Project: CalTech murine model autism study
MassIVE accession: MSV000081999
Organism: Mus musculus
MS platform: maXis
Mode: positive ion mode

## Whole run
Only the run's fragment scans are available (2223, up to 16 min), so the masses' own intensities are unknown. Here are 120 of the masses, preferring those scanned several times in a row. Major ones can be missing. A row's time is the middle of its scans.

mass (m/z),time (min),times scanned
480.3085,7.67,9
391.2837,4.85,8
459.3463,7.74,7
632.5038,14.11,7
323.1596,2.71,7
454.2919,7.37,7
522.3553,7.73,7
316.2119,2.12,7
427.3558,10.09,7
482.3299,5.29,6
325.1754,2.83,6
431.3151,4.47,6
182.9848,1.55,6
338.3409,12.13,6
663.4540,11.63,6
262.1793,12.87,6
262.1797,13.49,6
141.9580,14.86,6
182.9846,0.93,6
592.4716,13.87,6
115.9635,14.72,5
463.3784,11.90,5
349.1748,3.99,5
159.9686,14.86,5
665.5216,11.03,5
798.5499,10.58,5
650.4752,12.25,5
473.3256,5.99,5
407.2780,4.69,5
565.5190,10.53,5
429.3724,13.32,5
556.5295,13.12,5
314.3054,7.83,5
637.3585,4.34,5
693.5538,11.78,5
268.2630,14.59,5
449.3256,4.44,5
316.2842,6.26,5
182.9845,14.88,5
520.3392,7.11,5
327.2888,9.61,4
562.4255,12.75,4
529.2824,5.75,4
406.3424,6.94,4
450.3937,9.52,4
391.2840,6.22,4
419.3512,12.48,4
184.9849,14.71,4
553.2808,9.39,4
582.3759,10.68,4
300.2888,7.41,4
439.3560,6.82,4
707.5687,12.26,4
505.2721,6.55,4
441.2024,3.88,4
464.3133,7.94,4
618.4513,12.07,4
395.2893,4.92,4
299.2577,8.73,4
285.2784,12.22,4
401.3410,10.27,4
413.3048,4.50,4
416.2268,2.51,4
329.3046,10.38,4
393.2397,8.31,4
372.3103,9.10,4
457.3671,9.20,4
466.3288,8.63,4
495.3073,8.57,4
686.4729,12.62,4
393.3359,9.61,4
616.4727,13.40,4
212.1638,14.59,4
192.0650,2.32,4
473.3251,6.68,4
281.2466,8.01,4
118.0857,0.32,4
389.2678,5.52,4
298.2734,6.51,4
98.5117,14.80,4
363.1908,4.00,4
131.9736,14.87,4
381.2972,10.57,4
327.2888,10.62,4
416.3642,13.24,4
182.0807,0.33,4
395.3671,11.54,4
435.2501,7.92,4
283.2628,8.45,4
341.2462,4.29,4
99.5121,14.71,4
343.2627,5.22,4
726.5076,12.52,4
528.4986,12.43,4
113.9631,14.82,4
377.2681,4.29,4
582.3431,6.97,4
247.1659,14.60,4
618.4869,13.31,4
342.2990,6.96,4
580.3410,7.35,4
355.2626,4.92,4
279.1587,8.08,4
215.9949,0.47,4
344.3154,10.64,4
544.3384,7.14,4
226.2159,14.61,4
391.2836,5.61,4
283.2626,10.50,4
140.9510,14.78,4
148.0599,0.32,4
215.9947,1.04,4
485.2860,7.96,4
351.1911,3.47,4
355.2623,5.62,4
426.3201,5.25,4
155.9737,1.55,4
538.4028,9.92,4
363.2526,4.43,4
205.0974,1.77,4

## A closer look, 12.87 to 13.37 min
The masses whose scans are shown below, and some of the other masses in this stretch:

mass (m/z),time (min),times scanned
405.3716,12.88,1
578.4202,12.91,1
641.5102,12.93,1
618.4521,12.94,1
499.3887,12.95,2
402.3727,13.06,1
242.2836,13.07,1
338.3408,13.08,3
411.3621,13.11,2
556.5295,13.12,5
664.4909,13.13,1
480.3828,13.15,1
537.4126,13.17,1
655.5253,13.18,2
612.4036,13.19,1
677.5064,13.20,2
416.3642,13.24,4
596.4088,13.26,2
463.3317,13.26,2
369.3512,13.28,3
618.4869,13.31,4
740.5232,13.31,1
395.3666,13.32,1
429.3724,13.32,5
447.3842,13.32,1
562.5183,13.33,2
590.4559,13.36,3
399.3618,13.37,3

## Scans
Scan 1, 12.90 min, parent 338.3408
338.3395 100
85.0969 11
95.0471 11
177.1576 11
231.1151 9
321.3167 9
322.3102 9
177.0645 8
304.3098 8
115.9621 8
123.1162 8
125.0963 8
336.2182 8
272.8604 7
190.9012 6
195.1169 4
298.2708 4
Best ion formula, uncertain: C22H44NO+. A better scan would help confirm this.

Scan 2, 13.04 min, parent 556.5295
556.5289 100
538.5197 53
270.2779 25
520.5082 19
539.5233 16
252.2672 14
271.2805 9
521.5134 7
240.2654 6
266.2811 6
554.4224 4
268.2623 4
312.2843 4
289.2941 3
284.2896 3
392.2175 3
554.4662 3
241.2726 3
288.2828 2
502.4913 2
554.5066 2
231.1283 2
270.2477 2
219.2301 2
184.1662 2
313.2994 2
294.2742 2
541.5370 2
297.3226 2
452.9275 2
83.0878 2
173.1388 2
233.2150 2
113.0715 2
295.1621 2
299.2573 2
Ion C34H70NO4+, likely [M+H]+ of C34H69NO4; structure open. Confidence 0.96.
Peak formulas, by exact mass: 252.2672: C17H34N+; 268.2623: C17H34NO+; 270.2779: C17H36NO+; 520.5082: C34H66NO2+ loss of 2 H2O; 538.5197: C34H68NO3+ loss of H2O; 556.5289: C34H70NO4+ (precursor)

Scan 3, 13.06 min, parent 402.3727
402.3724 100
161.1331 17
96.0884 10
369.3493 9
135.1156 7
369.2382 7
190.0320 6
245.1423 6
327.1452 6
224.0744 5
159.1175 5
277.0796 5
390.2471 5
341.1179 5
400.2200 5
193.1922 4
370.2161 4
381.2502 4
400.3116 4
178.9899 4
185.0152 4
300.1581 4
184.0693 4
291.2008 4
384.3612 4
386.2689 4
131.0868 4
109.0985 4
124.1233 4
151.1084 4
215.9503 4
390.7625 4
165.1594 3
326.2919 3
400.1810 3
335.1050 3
Best ion formula, uncertain: C27H48NO+.

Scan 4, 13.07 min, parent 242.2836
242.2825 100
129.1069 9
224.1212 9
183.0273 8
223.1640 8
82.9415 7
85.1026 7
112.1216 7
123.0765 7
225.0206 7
Best ion formula, uncertain: C16H36N+.

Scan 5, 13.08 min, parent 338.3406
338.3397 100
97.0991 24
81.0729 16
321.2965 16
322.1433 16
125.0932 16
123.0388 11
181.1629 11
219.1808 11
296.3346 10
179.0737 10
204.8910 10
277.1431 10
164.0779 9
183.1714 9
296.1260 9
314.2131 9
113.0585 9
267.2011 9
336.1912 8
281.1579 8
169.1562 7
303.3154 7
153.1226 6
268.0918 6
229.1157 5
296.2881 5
The ion is C22H44NO+. A better scan would help confirm this. Some main peaks are unassigned, so the spectrum may be mixed.

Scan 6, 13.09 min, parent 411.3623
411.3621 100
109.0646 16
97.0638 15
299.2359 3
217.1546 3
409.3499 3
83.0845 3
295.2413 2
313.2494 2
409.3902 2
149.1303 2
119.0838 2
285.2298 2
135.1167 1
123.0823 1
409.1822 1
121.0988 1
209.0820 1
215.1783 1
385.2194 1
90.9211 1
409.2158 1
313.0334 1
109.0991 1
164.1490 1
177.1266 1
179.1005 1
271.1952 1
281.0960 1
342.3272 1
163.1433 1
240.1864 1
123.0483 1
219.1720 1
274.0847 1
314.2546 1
Best ion formula, uncertain: C29H47O+. Confidence 0.81.
Possible structures for C29H46O [M+H]+ (probability): 0.09 Stigmasta-4,22-dien-3-one, CCC(C=CC(C)C1CCC2C3CCC4=CC(=O)CCC4(C)C3CCC12C)C(C)C; 0.07 C=C(CCC(C)C1CCC2C3CCC4=CC(=O)CCC4(C)C3CCC12C)C(C)(C)C; 0.07 CCC(=CCC(C)C)C(C)C1CCC2C3CCC4=CC(=O)CCC4(C)C3CCC12C; 0.04 C=C(C)C(C)(C)CCC(C)C1CCC2C3CCC4=CC(=O)CCC4(C)C3CCC12C; 0.03 CC=C(CCC(C)C1CCC2C3CCC4=CC(=O)CCC4(C)C3CCC12C)C(C)C; 0.70 none of these
Peak formulas, by exact mass: 83.0845: C6H11+; 97.0638: C6H9O+; 109.0646: C7H9O+; 135.1167: C10H15+; 177.1266: C12H17O+; 215.1783: C16H23+; 295.2413: C22H31+; 299.2359: C21H31O+; 411.3621: C29H47O+ (precursor)

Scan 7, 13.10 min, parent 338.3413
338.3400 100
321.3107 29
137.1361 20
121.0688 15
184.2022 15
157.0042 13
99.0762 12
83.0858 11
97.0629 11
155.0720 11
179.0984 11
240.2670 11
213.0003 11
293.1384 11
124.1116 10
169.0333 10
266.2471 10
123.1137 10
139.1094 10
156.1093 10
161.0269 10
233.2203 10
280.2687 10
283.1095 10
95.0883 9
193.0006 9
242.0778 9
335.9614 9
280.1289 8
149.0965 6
Best ion formula, uncertain: C22H44NO+.

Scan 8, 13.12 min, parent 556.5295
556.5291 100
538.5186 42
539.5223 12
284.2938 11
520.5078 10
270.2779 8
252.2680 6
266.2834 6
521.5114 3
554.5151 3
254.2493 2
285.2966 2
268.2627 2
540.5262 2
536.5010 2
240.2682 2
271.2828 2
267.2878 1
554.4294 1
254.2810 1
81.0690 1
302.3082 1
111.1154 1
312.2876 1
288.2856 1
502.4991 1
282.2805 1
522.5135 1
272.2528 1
Probably Cer 34:0;O3, C34H69NO4, as [M+H]+. Confidence 0.84.
Peak formulas, by exact mass: 252.2680: C17H34N+; 266.2834: C18H36N+; 268.2627: C17H34NO+; 270.2779: C17H36NO+; 284.2938: C18H38NO+; 520.5078: C34H66NO2+ loss of 2 H2O; 538.5186: C34H68NO3+ loss of H2O; 556.5291: C34H70NO4+ (precursor)

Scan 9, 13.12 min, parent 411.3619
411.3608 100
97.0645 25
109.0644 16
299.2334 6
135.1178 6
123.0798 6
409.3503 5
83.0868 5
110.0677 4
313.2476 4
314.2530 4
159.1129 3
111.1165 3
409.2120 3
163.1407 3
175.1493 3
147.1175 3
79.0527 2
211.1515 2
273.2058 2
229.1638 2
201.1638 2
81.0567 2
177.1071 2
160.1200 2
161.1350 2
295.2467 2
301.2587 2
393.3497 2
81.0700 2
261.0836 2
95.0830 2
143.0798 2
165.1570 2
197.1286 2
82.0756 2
Best ion formula, uncertain: C29H47O+. Confidence 0.60.
Possible structures for C29H46O [M+H]+ (probability): 0.09 C=C(CCC(C)C1CCC2C3CCC4=CC(=O)CCC4(C)C3CCC12C)C(C)(C)C; 0.09 Stigmasta-4,22-dien-3-one, CCC(C=CC(C)C1CCC2C3CCC4=CC(=O)CCC4(C)C3CCC12C)C(C)C; 0.09 CCC(=CCC(C)C)C(C)C1CCC2C3CCC4=CC(=O)CCC4(C)C3CCC12C; 0.06 C=C(C)C(C)(C)CCC(C)C1CCC2C3CCC4=CC(=O)CCC4(C)C3CCC12C; 0.67 none of these
Peak formulas, by exact mass: 81.0700: C6H9+; 97.0645: C6H9O+; 109.0644: C7H9O+; 111.1165: C8H15+; 123.0798: C8H11O+; 201.1638: C15H21+; 393.3497: C29H45+ loss of H2O; 411.3608: C29H47O+ (precursor)

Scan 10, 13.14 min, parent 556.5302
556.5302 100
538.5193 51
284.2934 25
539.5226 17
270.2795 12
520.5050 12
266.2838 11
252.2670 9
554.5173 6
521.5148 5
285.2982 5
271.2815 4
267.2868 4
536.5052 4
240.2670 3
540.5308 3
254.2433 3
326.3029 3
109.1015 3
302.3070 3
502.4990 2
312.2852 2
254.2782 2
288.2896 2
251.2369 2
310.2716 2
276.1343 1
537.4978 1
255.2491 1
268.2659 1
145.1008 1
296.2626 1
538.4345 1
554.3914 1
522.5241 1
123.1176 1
Probably Cer 34:0;O3, C34H69NO4, as [M+H]+. Confidence 0.84.
Peak formulas, by exact mass: 109.1015: C8H13+; 240.2670: C16H34N+; 252.2670: C17H34N+; 266.2838: C18H36N+; 270.2795: C17H36NO+; 284.2934: C18H38NO+; 326.3029: C20H40NO2+; 520.5050: C34H66NO2+ loss of 2 H2O; 538.5193: C34H68NO3+ loss of H2O; 556.5302: C34H70NO4+ (precursor)

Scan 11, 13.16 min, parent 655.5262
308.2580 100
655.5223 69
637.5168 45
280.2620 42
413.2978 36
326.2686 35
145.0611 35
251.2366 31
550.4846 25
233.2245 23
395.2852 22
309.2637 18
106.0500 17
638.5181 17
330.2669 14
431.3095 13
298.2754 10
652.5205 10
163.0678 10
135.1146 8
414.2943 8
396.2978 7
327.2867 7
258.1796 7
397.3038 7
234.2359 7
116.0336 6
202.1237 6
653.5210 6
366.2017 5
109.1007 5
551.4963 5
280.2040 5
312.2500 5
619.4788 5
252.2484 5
Ion C37H71N2O7+, likely [M+H]+ of C37H70N2O7; structure open. Confidence 0.95. Likely class: Carboxylic acids and derivatives.
Possible structures for C37H70N2O7 [M+H]+ (probability): 0.49 CC(C)CCCCCCCCCCCC(=O)OC(CCCCCCCCCCCC(C)C)CC(=O)NCC(=O)NC(CO)C(=O)O; 0.05 NAGlySer 15:0/17:0, CCCCCCCCCCCCCCC(=O)OC(CCCCCCCC)CCCCCCCC(=O)NCC(=O)NC(CO)C(=O)O; 0.46 none of these
Peak formulas, by exact mass: 106.0500: C3H8NO3+; 109.1007: C8H13+; 116.0336: C4H6NO3+; 145.0611: C5H9N2O3+; 233.2245: C17H29+; 251.2366: C17H31O+; 280.2040: C20H26N+; 280.2620: C18H34NO+; 308.2580: C19H34NO2+; 326.2686: C19H36NO3+; 327.2867: C20H39O3+; 330.2669: C21H34N2O+•; 397.3038: C22H41N2O4+; 413.2978: C22H41N2O5+; 431.3095: C22H43N2O6+; 655.5223: C37H71N2O7+ (precursor)

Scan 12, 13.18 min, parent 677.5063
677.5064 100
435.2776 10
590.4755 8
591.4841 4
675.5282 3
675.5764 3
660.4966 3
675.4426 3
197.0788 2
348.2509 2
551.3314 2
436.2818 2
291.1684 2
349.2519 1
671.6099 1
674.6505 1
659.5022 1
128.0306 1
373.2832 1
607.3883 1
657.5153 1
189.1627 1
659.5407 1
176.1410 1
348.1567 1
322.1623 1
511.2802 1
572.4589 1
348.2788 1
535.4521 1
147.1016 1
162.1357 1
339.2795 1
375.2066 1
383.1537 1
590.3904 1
Elutes with scan 11, and the two masses fit one molecule, C37H70N2O7, as [M+H]+ there and [M+Na]+ here. That would make the ion C37H70N2NaO7+.

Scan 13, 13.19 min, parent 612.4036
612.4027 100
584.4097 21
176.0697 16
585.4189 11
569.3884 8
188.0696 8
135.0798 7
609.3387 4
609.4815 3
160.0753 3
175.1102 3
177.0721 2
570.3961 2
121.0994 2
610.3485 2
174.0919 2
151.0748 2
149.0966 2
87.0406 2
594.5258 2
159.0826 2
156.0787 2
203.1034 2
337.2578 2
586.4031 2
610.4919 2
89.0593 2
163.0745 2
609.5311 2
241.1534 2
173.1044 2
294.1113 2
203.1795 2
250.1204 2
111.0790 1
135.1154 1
Mass differences fit CO to 584.4097. Low-mass fragments fit 89.0593 C4H9O2+.

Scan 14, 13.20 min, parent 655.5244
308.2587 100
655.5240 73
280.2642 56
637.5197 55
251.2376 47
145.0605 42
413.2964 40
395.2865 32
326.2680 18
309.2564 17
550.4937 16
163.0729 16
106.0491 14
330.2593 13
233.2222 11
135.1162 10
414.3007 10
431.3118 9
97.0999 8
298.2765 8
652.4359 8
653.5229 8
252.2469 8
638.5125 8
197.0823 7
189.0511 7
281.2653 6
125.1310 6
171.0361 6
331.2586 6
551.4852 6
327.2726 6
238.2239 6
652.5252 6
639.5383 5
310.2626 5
Ion C37H71N2O7+, likely [M+H]+ of C37H70N2O7; structure open. Confidence 0.96.
Peak formulas, by exact mass: 97.0999: C7H13+; 106.0491: C3H8NO3+; 135.1162: C10H15+; 145.0605: C5H9N2O3+; 233.2222: C12H29N2O2+; 308.2587: C19H34NO2+; 309.2564: C23H33+; 326.2680: C19H36NO3+; 331.2586: C17H35N2O4+; 431.3118: C22H43N2O6+; 655.5240: C37H71N2O7+ (precursor)

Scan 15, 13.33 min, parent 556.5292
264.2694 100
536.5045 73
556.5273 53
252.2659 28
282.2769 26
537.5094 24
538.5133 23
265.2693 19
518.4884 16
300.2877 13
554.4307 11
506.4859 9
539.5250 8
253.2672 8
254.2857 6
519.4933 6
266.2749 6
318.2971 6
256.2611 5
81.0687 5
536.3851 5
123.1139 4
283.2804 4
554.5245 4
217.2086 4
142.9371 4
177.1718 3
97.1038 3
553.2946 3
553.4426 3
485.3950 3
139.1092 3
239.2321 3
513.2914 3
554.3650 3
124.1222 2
Best ion formula, uncertain: C34H70NO4+. A better scan would help confirm this.

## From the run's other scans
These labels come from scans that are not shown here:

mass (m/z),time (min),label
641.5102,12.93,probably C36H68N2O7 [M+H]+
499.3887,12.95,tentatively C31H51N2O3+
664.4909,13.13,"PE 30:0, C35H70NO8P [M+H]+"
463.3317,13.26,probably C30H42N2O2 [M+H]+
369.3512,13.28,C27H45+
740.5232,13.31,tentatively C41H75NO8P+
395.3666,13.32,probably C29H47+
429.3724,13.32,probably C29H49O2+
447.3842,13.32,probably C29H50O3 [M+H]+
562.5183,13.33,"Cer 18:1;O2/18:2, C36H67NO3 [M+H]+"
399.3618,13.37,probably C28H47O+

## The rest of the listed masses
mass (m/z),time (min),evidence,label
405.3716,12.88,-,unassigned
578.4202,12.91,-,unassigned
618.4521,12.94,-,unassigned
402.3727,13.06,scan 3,tentatively C27H48NO+
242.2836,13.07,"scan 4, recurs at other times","tentatively C16H36N+ (perhaps background, or a peak's tail)"
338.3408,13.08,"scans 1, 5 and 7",tentatively C22H44NO+
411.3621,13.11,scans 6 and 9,tentatively C29H47O+
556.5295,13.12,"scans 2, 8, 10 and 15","likely Cer 34:0;O3, C34H69NO4 [M+H]+"
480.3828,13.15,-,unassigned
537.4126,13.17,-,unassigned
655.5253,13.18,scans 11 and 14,probably C37H70N2O7 [M+H]+
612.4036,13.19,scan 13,unassigned
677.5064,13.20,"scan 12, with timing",probably [M+Na]+ of the molecule that gives 655.5253 (C37H70N2O7)
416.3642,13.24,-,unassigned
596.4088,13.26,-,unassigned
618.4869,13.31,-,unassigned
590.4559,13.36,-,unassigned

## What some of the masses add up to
- At 13.18 min, 2 masses probably come from one molecule, C37H70N2O7: 655.5253 [M+H]+ and 677.5064 [M+Na]+.